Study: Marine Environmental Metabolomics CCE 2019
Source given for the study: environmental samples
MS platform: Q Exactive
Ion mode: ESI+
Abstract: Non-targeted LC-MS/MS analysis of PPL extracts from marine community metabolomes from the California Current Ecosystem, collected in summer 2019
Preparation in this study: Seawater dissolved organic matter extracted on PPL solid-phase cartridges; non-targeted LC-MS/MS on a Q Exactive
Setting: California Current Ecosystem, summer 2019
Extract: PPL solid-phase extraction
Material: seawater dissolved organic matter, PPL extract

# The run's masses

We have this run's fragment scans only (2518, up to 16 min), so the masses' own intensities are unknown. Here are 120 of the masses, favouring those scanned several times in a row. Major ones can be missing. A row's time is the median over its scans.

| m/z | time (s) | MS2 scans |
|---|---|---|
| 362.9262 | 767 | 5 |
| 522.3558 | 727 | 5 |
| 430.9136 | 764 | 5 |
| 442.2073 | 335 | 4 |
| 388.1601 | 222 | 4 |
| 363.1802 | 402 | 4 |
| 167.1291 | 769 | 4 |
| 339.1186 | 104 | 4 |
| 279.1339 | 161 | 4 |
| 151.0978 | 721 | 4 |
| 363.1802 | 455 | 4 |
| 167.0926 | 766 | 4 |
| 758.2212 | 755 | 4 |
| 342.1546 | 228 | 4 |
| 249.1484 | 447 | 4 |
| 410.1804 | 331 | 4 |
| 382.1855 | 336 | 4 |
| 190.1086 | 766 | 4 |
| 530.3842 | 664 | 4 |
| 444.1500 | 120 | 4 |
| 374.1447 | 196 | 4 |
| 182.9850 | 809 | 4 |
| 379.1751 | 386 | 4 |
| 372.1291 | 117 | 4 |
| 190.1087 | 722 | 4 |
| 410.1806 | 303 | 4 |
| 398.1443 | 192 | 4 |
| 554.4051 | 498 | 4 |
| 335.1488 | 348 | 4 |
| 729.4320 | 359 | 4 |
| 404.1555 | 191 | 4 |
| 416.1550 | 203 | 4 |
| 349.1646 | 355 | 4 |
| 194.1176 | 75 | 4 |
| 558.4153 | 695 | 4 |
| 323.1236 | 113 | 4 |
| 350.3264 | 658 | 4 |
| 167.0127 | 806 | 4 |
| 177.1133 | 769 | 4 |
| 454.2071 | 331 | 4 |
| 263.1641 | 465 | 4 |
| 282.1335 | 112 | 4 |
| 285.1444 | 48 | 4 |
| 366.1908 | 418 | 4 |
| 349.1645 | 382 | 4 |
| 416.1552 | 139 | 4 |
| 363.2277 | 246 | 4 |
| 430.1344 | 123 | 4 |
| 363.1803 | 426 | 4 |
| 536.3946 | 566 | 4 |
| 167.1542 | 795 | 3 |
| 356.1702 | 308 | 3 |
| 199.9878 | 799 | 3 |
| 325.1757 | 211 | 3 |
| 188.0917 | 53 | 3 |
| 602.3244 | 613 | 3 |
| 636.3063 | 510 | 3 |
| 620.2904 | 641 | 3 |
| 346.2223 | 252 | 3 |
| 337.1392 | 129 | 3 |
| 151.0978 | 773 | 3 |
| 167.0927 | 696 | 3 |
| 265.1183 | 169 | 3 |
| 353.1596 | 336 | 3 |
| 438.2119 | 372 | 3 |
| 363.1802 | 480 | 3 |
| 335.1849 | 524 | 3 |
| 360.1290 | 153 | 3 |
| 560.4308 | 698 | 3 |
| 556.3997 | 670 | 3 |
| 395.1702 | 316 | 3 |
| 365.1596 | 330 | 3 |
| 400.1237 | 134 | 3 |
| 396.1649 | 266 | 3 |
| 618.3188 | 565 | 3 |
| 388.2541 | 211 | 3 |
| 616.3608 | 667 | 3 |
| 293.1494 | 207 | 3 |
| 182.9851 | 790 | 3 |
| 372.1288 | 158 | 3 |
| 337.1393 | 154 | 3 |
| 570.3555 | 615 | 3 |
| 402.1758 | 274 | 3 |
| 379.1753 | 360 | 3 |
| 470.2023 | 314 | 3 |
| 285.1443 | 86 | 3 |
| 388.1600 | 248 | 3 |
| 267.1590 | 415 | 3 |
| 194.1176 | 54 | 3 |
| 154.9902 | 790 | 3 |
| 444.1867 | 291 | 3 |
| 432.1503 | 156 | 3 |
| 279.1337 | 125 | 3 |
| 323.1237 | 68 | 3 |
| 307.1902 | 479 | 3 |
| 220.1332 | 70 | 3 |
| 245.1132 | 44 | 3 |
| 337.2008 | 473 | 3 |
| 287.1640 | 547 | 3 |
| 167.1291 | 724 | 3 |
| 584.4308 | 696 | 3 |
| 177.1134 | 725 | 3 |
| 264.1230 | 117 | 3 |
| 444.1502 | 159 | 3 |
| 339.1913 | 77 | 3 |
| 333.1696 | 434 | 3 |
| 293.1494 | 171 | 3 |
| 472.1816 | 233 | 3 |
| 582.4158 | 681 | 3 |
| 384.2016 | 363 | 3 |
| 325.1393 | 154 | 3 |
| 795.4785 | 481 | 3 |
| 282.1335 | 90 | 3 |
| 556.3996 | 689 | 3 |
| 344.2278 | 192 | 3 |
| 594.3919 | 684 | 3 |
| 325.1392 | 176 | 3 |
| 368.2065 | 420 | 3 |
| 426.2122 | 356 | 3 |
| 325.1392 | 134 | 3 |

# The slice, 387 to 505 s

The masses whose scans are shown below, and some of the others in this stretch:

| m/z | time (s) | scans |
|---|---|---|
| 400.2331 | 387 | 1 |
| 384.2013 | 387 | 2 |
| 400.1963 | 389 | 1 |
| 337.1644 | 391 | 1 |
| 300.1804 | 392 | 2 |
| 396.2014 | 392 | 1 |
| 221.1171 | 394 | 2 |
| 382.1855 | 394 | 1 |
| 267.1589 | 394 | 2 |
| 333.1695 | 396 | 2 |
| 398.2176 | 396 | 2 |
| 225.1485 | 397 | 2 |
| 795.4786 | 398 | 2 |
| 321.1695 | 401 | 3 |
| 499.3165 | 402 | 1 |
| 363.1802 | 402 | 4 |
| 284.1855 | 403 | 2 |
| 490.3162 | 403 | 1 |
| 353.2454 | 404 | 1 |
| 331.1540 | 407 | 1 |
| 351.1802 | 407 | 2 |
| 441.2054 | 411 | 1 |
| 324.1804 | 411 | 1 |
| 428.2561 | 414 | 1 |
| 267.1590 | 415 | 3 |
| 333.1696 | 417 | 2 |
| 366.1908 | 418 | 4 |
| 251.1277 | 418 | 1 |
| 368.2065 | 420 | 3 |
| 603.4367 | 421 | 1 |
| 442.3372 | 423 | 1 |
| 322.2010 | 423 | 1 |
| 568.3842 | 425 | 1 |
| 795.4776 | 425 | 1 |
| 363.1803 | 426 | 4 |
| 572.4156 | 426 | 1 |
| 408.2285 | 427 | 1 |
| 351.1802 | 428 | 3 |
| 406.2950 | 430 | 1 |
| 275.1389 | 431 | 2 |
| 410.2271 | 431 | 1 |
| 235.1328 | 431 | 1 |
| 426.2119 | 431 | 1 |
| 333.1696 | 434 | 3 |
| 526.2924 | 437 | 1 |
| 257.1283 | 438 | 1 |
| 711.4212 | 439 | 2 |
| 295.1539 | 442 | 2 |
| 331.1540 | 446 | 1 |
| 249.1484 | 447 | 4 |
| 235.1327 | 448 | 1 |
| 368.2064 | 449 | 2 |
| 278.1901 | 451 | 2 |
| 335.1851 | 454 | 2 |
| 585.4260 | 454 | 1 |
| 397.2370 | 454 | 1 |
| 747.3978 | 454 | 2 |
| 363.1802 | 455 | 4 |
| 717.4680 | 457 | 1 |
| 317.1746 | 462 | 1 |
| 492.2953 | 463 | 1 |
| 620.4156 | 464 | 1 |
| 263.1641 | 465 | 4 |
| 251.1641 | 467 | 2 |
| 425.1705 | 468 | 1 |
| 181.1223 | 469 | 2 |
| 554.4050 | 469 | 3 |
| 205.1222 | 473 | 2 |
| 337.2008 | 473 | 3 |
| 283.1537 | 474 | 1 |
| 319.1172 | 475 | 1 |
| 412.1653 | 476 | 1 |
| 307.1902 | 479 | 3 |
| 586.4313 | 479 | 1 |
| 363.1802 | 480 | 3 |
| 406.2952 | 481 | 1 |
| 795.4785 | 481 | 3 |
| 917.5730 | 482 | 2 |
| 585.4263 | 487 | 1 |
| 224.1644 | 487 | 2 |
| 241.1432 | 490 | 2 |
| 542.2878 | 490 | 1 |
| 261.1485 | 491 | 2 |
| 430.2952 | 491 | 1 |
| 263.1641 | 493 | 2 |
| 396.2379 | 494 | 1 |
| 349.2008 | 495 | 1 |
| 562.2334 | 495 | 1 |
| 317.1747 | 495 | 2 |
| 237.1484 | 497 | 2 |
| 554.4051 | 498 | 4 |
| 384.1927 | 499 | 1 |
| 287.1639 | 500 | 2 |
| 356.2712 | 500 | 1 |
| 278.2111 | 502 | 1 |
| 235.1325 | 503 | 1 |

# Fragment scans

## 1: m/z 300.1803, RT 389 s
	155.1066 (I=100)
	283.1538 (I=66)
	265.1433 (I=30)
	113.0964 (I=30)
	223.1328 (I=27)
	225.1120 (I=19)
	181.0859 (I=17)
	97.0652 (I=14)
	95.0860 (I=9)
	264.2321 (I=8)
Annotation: C15H26NO5+; most likely C15H22O5 as [M+NH4]+. No structure assigned.
Peak assignments:
  95.0860 C7H11+
  97.0652 C6H9O+
  113.0964 C7H13O+
  155.1066 C9H15O2+
  181.0859 C10H13O3+
  223.1328 C13H19O3+ (loss of C2H7NO2)
  225.1120 C12H17O4+ (loss of C3H9NO)
  265.1433 C15H21O4+ (loss of H2O + NH3)

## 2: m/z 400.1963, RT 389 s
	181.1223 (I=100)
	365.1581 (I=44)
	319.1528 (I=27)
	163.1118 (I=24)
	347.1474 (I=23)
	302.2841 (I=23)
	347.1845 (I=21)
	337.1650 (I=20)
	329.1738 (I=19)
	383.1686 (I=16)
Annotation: Ion formula C19H30NO8+; adduct and structure open. This scan alone may not settle the call.

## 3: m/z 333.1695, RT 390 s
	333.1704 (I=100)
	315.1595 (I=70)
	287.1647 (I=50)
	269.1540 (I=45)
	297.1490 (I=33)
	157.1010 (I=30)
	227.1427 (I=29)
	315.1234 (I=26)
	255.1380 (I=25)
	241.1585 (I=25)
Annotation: Ion formula C19H25O5+; adduct and structure open.
Peak assignments:
  157.1010 C12H13+
  241.1585 C17H21O+ (loss of C2H4O4)
  255.1380 C17H19O2+ (loss of C2H6O3)
  269.1540 C18H21O2+ (loss of CH2O2 + H2O)
  287.1647 C18H23O3+ (loss of CH2O2)
  297.1490 C19H21O3+ (loss of 2 H2O)
  315.1595 C19H23O4+ (loss of H2O)
  333.1704 precursor

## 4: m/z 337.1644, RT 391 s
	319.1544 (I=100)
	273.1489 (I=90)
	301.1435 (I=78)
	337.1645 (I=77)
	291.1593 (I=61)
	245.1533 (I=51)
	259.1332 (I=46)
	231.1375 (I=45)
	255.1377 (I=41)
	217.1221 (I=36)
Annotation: Ion formula C18H25O6+; adduct and structure open.
Peak assignments:
  217.1221 C14H17O2+
  255.1377 C17H19O2+
  259.1332 C16H19O3+ (loss of C2H6O3)
  273.1489 C17H21O3+ (loss of CH2O2 + H2O)
  291.1593 C17H23O4+ (loss of CH2O2)
  301.1435 C18H21O4+ (loss of 2 H2O)
  319.1544 C18H23O5+ (loss of H2O)
  337.1645 precursor

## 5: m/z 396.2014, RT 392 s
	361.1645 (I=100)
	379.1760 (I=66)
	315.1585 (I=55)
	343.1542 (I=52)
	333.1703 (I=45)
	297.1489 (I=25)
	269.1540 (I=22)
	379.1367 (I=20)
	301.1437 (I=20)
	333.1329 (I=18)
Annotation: C20H30NO7+; most likely C20H26O7 as [M+NH4]+. No structure assigned.
Peak assignments:
  269.1540 C18H21O2+
  297.1489 C19H21O3+
  301.1437 C18H21O4+
  333.1703 C19H25O5+ (loss of CH5NO2)
  343.1542 C20H23O5+ (loss of 2 H2O + NH3)
  361.1645 C20H25O6+ (loss of H2O + NH3)
  379.1760 C20H27O7+ (loss of NH3)

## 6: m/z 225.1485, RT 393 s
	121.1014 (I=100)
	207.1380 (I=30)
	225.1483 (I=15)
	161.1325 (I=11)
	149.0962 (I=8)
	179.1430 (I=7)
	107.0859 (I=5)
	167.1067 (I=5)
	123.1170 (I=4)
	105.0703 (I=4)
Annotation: C13H21O3+; most likely C13H20O3 as [M+H]+. No structure assigned.
Peak assignments:
  107.0859 C8H11+
  121.1014 C9H13+
  123.1170 C9H15+
  149.0962 C10H13O+ (loss of C3H8O2)
  161.1325 C12H17+ (loss of CH2O2 + H2O)
  167.1067 C10H15O2+ (loss of C3H6O)
  179.1430 C12H19O+ (loss of CH2O2)
  207.1380 C13H19O2+ (loss of H2O)
  225.1483 precursor

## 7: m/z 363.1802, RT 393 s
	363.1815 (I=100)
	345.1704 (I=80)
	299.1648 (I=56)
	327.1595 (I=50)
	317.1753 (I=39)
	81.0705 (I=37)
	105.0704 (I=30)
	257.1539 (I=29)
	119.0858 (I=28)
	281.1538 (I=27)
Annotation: Ion formula C20H27O6+; adduct and structure open.
Peak assignments:
  81.0705 C6H9+
  105.0704 C8H9+
  119.0858 C9H11+
  257.1539 C17H21O2+
  281.1538 C19H21O2+
  299.1648 C19H23O3+ (loss of CH2O2 + H2O)
  317.1753 C19H25O4+ (loss of CH2O2)
  327.1595 C20H23O4+ (loss of 2 H2O)
  345.1704 C20H25O5+ (loss of H2O)
  363.1815 precursor

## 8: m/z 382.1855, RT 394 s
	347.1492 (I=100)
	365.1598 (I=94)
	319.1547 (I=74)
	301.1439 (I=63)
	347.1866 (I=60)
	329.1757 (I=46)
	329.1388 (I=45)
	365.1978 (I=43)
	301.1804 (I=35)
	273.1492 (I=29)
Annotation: C19H28NO7+; most likely C19H24O7 as [M+NH4]+. No structure assigned.
Peak assignments:
  273.1492 C17H21O3+
  301.1439 C18H21O4+
  319.1547 C18H23O5+ (loss of CH5NO2)
  329.1388 C19H21O5+ (loss of 2 H2O + NH3)
  347.1492 C19H23O6+ (loss of H2O + NH3)
  365.1598 C19H25O7+ (loss of NH3)

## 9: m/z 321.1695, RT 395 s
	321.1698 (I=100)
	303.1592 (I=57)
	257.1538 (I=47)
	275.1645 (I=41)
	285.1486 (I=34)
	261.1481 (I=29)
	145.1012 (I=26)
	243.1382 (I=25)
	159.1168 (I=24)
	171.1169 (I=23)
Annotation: Ion formula C18H25O5+; adduct and structure open.
Peak assignments:
  171.1169 C13H15+
  243.1382 C16H19O2+ (loss of C2H6O3)
  257.1538 C17H21O2+ (loss of CH2O2 + H2O)
  275.1645 C17H23O3+ (loss of CH2O2)
  285.1486 C18H21O3+ (loss of 2 H2O)
  303.1592 C18H23O4+ (loss of H2O)
  321.1698 precursor

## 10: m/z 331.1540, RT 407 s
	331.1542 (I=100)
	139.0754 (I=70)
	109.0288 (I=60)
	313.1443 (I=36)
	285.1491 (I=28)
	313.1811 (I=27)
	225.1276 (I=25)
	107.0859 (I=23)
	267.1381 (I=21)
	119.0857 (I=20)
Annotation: Ion formula C19H23O5+; adduct and structure open.
Peak assignments:
  107.0859 C8H11+
  109.0288 C6H5O2+
  119.0857 C9H11+
  139.0754 C8H11O2+
  225.1276 C16H17O+
  267.1381 C18H19O2+ (loss of CH2O2 + H2O)
  285.1491 C18H21O3+ (loss of CH2O2)
  313.1443 C19H21O4+ (loss of H2O)
  331.1542 precursor

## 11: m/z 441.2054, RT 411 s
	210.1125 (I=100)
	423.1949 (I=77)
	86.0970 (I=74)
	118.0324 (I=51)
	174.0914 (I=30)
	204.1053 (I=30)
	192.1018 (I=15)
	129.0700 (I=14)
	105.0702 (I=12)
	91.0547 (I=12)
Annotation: Ion formula C21H33N2O6S+; adduct and structure open.
Peak assignments:
  86.0970 C5H12N+
  91.0547 C7H7+
  105.0702 C8H9+
  118.0324 C4H8NOS+
  129.0700 C10H9+
  174.0914 C11H12NO+
  192.1018 C11H14NO2+
  204.1053 C9H18NO2S+
  210.1125 C11H16NO3+
  423.1949 C21H31N2O5S+ (loss of H2O)

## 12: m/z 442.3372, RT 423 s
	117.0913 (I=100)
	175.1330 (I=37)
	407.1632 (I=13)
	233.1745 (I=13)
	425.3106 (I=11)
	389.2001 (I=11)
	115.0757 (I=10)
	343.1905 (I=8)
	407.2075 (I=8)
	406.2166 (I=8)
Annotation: Tentatively PPG (7), CC(O)COC(C)COC(C)COC(C)COC(C)COC(C)COC(C)CO (C21H44O8, [M+NH4]+). Class: Organooxygen compounds.
Peak assignments:
  115.0757 C6H11O2+
  117.0913 C6H13O2+
  175.1330 C9H19O3+
  233.1745 C12H25O4+
Chance of each structure for C21H44O8 [M+NH4]+:
  PPG (7), CC(O)COC(C)COC(C)COC(C)COC(C)COC(C)COC(C)CO (68%)
  CC(O)COCC(C)OCC(C)OCC(C)OCC(C)OCC(C)OCC(C)O (4%)
  not listed (28%)

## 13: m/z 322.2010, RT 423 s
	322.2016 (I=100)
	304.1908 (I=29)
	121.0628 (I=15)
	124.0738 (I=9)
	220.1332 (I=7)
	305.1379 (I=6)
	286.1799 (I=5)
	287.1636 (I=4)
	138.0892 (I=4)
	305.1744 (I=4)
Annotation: Ion formula C18H28NO4+; adduct and structure open.

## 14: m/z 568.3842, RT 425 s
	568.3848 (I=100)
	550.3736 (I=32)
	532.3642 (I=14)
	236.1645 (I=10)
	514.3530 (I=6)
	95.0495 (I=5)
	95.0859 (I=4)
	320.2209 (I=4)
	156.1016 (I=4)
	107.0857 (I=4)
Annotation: Best ion formula, uncertain: C31H54NO8+.
Peak assignments:
  95.0495 C6H7O+
  95.0859 C7H11+
  107.0857 C8H11+
  156.1016 C8H14NO2+
  236.1645 C14H22NO2+
  514.3530 C31H48NO5+ (loss of 3 H2O)
  532.3642 C31H50NO6+ (loss of 2 H2O)
  568.3848 precursor

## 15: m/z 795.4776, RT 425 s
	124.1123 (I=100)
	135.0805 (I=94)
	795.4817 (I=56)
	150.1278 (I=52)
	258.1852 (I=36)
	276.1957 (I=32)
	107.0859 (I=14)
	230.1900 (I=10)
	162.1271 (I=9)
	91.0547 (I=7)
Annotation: Small ions: 150.1278 C10H16N+, 135.0805 C9H11O+, 124.1123 C8H14N+, 107.0859 C8H11+, 91.0547 C7H7+.

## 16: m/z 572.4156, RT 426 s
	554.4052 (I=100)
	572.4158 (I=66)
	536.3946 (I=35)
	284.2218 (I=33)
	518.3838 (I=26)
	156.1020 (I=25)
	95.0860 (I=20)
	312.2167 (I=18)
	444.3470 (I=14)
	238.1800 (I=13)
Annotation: C31H58NO8+; most likely C31H57NO8 as [M+H]+. No structure assigned.
Peak assignments:
  95.0860 C7H11+
  156.1020 C8H14NO2+
  238.1800 C14H24NO2+
  536.3946 C31H54NO6+ (loss of 2 H2O)
  554.4052 C31H56NO7+ (loss of H2O)
  572.4158 precursor

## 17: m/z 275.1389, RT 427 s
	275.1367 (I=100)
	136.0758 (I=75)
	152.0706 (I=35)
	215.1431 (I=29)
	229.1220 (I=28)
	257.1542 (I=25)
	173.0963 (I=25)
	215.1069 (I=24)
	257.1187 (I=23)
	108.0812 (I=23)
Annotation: Tentative formulas, best first: C15H19N2O3+ 0.86. The first would be C15H18N2O3 as [M+H]+. Assuming C15H19N2O3+: fragment formulas: 215.1069 C14H15O2+, 173.0963 C12H13O+, 152.0706 C8H10NO2+, 136.0758 C8H10NO+, 108.0812 C7H10N+.

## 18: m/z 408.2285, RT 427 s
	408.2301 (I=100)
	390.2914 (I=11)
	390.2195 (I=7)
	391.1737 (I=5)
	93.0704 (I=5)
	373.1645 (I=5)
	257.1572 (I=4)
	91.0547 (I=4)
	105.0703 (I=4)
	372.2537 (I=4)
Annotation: Losses from the precursor: H2O to 390.2195, HCl to 372.2537. Small ions: 105.0703 C8H9+, 93.0704 C7H9+, 91.0547 C7H7+. Often a marker: 91.0547 (benzyl or tropylium); isomers are possible.

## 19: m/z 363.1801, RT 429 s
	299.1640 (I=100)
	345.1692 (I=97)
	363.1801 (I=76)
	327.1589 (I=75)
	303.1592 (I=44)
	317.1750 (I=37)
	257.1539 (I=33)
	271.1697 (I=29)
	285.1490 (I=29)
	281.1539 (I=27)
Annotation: C20H27O6+; most likely C20H26O6 as [M+H]+. No structure assigned.
Peak assignments:
  257.1539 C17H21O2+
  271.1697 C18H23O2+ (loss of C2H4O4)
  281.1539 C19H21O2+
  285.1490 C18H21O3+ (loss of C2H6O3)
  303.1592 C18H23O4+ (loss of C2H4O2)
  317.1750 C19H25O4+ (loss of CH2O2)
  363.1801 precursor

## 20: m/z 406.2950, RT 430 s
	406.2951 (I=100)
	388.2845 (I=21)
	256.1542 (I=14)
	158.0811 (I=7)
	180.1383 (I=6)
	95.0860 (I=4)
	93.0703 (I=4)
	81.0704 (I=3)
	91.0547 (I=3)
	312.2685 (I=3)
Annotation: C24H40NO4+; most likely C24H39NO4 as [M+H]+. No structure assigned.
Peak assignments:
  81.0704 C6H9+
  91.0547 C7H7+
  93.0703 C7H9+
  95.0860 C7H11+
  158.0811 C7H12NO3+
  180.1383 C11H18NO+
  256.1542 C13H22NO4+
  312.2685 C22H34N+ (loss of C2H6O4)
  388.2845 C24H38NO3+ (loss of H2O)
  406.2951 precursor

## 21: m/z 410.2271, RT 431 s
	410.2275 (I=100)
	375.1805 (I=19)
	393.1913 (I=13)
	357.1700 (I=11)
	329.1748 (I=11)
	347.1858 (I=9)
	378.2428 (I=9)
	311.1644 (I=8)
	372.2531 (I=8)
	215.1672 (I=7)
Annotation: Unassigned.

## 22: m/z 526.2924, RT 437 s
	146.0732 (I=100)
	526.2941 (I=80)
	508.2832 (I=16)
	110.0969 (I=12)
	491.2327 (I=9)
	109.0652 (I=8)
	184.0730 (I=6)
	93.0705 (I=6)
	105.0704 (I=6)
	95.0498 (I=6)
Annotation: Losses from the precursor: H2O to 508.2832. Tentative formulas, best first: C27H45NO7P+ 0.89. The first would be C27H44NO7P as [M+H]+. Assuming C27H45NO7P+: assigned ions: 508.2832 C27H43NO6P+, 184.0730 C5H15NO4P+, 110.0969 C7H12N+, 109.0652 C7H9O+, 105.0704 C8H9+, 95.0498 C6H7O+, 93.0705 C7H9+.

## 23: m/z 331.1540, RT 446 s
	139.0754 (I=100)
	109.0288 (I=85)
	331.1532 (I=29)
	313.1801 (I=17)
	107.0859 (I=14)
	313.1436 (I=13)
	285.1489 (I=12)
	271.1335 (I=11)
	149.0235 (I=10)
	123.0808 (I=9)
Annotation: Ion formula C19H23O5+; adduct and structure open.
Peak assignments:
  107.0859 C8H11+
  109.0288 C6H5O2+
  123.0808 C8H11O+
  139.0754 C8H11O2+
  149.0235 C8H5O3+
  271.1335 C17H19O3+ (loss of C2H4O2)
  285.1489 C18H21O3+ (loss of CH2O2)
  313.1436 C19H21O4+ (loss of H2O)
  331.1532 precursor

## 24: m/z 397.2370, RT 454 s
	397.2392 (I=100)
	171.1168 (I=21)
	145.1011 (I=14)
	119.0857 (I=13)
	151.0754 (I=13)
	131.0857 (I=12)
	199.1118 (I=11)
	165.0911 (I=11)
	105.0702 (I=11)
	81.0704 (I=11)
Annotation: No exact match. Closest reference: Prorenoate, CC12CCC(=O)C=C1C1CC1C1C2CCC2(C)C1CCC2(O)CCC(=O)O ([M+H-H2O]+ 355.2268), shifted by +42.0106 (+C2H2O). 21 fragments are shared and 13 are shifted. Ion formula C25H33O4+. Treat the relationship as a lead only.
Peak assignments:
  81.0704 C6H9+
  105.0702 C8H9+
  119.0857 C9H11+
  131.0857 C10H11+
  151.0754 C9H11O2+
  165.0911 C10H13O2+
  171.1168 C13H15+
  199.1118 C14H15O+
  397.2392 precursor

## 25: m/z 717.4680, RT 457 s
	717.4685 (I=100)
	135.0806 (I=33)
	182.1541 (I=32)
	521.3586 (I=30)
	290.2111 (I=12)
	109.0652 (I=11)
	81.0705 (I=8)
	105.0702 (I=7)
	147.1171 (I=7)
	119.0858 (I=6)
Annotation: Tentative formulas, best first: C40H65N2O9+ 0.66. The first would be C40H64N2O9 as [M+H]+. Assuming C40H65N2O9+: assigned product ions: 521.3586 C29H49N2O6+, 182.1541 C11H20NO+, 147.1171 C11H15+, 135.0806 C9H11O+, 119.0858 C9H11+, 109.0652 C7H9O+, 105.0702 C8H9+, 81.0705 C6H9+.

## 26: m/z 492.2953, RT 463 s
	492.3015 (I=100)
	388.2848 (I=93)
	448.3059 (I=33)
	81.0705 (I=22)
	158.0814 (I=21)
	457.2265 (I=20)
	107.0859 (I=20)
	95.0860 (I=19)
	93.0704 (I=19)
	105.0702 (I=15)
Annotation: Losses from the precursor: CO2 to 448.3059. Tentative formulas, best first: C27H42NO7+ 0.74. Assuming C27H42NO7+: peaks explained: 448.3059 C26H42NO5+, 388.2848 C24H38NO3+, 158.0814 C7H12NO3+, 107.0859 C8H11+, 105.0702 C8H9+, 95.0860 C7H11+, 93.0704 C7H9+, 81.0705 C6H9+.

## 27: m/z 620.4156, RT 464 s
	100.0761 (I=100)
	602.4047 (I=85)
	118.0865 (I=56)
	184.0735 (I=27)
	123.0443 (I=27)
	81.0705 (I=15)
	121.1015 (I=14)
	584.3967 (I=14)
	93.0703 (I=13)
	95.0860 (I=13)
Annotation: Ion formula C35H58NO8+; adduct and structure open.
Peak assignments:
  81.0705 C6H9+
  93.0703 C7H9+
  95.0860 C7H11+
  100.0761 C5H10NO+
  118.0865 C5H12NO2+
  121.1015 C9H13+
  123.0443 C7H7O2+
  584.3967 C35H54NO6+ (loss of 2 H2O)

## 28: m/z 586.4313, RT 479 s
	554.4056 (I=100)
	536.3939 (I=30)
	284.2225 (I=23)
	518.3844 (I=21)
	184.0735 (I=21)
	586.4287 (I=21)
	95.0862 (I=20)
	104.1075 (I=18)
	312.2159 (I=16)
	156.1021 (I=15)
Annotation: C32H60NO8+; most likely C32H59NO8 as [M+H]+. No structure assigned.
Peak assignments:
  95.0862 C7H11+
  104.1075 C5H14NO+
  156.1021 C8H14NO2+
  284.2225 C16H30NO3+
  518.3844 C31H52NO5+
  554.4056 C31H56NO7+ (loss of CH4O)
  586.4287 precursor

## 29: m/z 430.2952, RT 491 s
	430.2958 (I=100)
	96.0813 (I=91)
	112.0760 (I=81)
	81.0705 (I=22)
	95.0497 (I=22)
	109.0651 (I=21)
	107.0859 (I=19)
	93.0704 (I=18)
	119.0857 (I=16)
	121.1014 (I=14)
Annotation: Ion formula C26H40NO4+; adduct and structure open.
Peak assignments:
  81.0705 C6H9+
  93.0704 C7H9+
  95.0497 C6H7O+
  96.0813 C6H10N+
  107.0859 C8H11+
  109.0651 C7H9O+
  112.0760 C6H10NO+
  119.0857 C9H11+
  121.1014 C9H13+
  430.2958 precursor

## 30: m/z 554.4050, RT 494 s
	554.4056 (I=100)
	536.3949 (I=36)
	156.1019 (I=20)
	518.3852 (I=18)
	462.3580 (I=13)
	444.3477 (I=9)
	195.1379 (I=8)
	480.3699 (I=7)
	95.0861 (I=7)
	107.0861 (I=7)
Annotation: Best ion formula, uncertain: C31H56NO7+.
Peak assignments:
  95.0861 C7H11+
  107.0861 C8H11+
  156.1019 C8H14NO2+
  195.1379 C12H19O2+
  444.3477 C28H46NO3+
  462.3580 C28H48NO4+ (loss of C3H8O3)
  480.3699 C28H50NO5+ (loss of C3H6O2)
  518.3852 C31H52NO5+ (loss of 2 H2O)
  536.3949 C31H54NO6+ (loss of H2O)
  554.4056 precursor

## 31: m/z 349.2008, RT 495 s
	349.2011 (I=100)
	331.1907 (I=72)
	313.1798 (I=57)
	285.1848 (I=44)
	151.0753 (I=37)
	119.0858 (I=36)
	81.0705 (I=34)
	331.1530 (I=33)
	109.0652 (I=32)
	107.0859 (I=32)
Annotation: Ion formula C20H29O5+; adduct and structure open.
Peak assignments:
  81.0705 C6H9+
  107.0859 C8H11+
  109.0652 C7H9O+
  119.0858 C9H11+
  151.0753 C9H11O2+
  285.1848 C19H25O2+ (loss of CH2O2 + H2O)
  313.1798 C20H25O3+ (loss of 2 H2O)
  331.1907 C20H27O4+ (loss of H2O)
  349.2011 precursor

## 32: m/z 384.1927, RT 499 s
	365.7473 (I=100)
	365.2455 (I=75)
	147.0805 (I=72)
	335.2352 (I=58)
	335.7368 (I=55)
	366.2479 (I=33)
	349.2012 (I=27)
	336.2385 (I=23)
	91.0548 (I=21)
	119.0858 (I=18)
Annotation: Small ions: 147.0805 C10H11O+, 119.0858 C9H11+, 91.0548 C7H7+. Often a marker: 91.0548 (benzyl or tropylium); isomers are possible.

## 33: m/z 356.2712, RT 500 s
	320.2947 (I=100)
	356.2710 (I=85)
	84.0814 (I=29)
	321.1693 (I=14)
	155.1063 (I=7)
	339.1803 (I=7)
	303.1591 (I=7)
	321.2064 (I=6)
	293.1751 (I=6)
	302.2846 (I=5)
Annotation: Losses from the precursor: HCl to 320.2947. Small ions: 84.0814 C5H10N+. Often a marker: 84.0814 (lysine or pipecolate immonium); isomers are possible. Tentative formulas, best first: C21H39ClNO+ 0.12.

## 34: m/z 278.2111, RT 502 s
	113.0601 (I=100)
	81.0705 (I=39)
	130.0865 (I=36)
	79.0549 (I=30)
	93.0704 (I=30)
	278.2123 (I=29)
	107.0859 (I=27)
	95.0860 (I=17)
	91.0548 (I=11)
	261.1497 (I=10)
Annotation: Ion formula C17H28NO2+; adduct and structure open.
Peak assignments:
  79.0549 C6H7+
  81.0705 C6H9+
  91.0548 C7H7+
  93.0704 C7H9+
  95.0860 C7H11+
  107.0859 C8H11+
  113.0601 C6H9O2+
  130.0865 C6H12NO2+
  278.2123 precursor

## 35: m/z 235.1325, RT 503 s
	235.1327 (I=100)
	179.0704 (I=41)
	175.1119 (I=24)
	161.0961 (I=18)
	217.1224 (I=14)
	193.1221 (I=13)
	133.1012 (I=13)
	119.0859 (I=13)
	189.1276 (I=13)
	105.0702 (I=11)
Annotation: C14H19O3+; most likely C14H18O3 as [M+H]+. No structure assigned.
Peak assignments:
  105.0702 C8H9+
  119.0859 C9H11+
  161.0961 C11H13O+ (loss of C3H6O2)
  175.1119 C12H15O+ (loss of C2H4O2)
  179.0704 C10H11O3+ (loss of C4H8)
  189.1276 C13H17O+ (loss of CH2O2)
  193.1221 C12H17O2+ (loss of C2H2O)
  217.1224 C14H17O2+ (loss of H2O)
  235.1327 precursor

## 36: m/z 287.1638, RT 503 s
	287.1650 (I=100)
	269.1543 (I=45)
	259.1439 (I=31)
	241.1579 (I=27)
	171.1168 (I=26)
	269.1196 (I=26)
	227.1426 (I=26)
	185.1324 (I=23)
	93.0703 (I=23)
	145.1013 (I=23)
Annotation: Ion formula C18H23O3+; adduct and structure open.
Peak assignments:
  93.0703 C7H9+
  171.1168 C13H15+
  185.1324 C14H17+
  269.1543 C18H21O2+ (loss of H2O)
  287.1650 precursor

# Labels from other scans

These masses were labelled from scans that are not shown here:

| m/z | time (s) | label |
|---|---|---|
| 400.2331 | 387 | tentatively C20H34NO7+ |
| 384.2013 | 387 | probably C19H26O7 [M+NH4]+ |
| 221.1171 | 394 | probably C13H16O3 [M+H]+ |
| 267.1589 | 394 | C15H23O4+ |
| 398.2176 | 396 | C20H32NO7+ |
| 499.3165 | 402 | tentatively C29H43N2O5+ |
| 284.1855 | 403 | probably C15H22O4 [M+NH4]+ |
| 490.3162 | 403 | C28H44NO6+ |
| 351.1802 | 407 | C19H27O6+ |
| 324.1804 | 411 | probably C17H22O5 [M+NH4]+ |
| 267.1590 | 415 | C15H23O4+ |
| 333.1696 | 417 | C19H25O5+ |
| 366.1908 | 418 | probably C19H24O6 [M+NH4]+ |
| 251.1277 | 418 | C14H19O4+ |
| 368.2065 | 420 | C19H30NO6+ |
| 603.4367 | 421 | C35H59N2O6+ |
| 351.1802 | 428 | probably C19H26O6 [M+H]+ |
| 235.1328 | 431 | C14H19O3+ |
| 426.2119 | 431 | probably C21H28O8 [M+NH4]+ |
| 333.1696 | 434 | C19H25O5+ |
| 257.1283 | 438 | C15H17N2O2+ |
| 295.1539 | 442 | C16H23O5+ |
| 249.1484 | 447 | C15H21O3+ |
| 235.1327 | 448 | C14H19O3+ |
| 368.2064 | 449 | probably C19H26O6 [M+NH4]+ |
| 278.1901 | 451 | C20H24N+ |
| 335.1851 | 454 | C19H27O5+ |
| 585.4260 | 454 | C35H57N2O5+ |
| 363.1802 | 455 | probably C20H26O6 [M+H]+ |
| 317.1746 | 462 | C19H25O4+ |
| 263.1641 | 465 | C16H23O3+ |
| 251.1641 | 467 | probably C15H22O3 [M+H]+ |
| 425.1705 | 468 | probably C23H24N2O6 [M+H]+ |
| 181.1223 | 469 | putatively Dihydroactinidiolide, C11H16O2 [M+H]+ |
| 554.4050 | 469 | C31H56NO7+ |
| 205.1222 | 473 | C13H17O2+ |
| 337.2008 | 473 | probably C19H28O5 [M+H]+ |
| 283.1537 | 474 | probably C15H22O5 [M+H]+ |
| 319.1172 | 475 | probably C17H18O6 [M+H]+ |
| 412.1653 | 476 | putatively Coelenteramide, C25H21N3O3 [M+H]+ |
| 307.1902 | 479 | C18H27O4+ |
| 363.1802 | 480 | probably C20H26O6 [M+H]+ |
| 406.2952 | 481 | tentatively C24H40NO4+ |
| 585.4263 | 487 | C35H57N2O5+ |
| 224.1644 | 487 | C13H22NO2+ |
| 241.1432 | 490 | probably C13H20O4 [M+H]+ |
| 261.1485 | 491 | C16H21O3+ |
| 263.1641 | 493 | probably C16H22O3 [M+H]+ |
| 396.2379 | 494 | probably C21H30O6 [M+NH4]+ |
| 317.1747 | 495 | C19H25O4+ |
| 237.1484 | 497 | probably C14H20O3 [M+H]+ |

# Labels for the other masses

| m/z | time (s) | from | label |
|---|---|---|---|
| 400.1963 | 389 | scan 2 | probably C19H30NO8+ |
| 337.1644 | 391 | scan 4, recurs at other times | C18H25O6+ (perhaps background, or a peak's tail) |
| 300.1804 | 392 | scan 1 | probably C15H22O5 [M+NH4]+ |
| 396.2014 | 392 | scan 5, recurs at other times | probably C20H26O7 [M+NH4]+ (perhaps background, or a peak's tail) |
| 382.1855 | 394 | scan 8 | probably C19H24O7 [M+NH4]+ |
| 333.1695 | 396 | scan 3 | C19H25O5+ |
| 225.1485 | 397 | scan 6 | probably C13H20O3 [M+H]+ |
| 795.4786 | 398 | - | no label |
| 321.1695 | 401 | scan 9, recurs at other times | C18H25O5+ (perhaps background, or a peak's tail) |
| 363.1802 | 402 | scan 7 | C20H27O6+ |
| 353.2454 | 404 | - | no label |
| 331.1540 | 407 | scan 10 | C19H23O5+ |
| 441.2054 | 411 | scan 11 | C21H33N2O6S+ |
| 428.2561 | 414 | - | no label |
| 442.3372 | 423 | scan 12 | tentatively PPG (7), C21H44O8 [M+NH4]+, usually a lab contaminant |
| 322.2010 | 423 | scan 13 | probably C18H28NO4+ |
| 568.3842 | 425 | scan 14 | tentatively C31H54NO8+ |
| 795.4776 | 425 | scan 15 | no label |
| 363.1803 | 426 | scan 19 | probably C20H26O6 [M+H]+ |
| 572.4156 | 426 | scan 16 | probably C31H57NO8 [M+H]+ |
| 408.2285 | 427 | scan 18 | no label |
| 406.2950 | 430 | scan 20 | probably C24H39NO4 [M+H]+ |
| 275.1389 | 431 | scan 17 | no label |
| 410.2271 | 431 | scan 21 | no label |
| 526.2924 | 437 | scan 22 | no label |
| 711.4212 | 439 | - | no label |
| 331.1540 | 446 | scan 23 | C19H23O5+ |
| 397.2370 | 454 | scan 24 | C25H33O4+ |
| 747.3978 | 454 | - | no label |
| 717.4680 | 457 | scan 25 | no label |
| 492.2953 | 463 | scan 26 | no label |
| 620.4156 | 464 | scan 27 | C35H58NO8+ |
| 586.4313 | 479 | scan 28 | probably C32H59NO8 [M+H]+ |
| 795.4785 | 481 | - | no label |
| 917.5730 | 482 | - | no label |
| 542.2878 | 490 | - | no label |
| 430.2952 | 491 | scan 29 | C26H40NO4+ |
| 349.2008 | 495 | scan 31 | C20H29O5+ |
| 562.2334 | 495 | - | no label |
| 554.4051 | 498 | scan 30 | tentatively C31H56NO7+ |
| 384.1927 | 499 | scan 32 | no label |
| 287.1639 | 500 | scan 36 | C18H23O3+ |
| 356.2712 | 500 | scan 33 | no label |
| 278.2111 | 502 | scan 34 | C17H28NO2+ |
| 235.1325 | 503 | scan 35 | probably C14H18O3 [M+H]+ |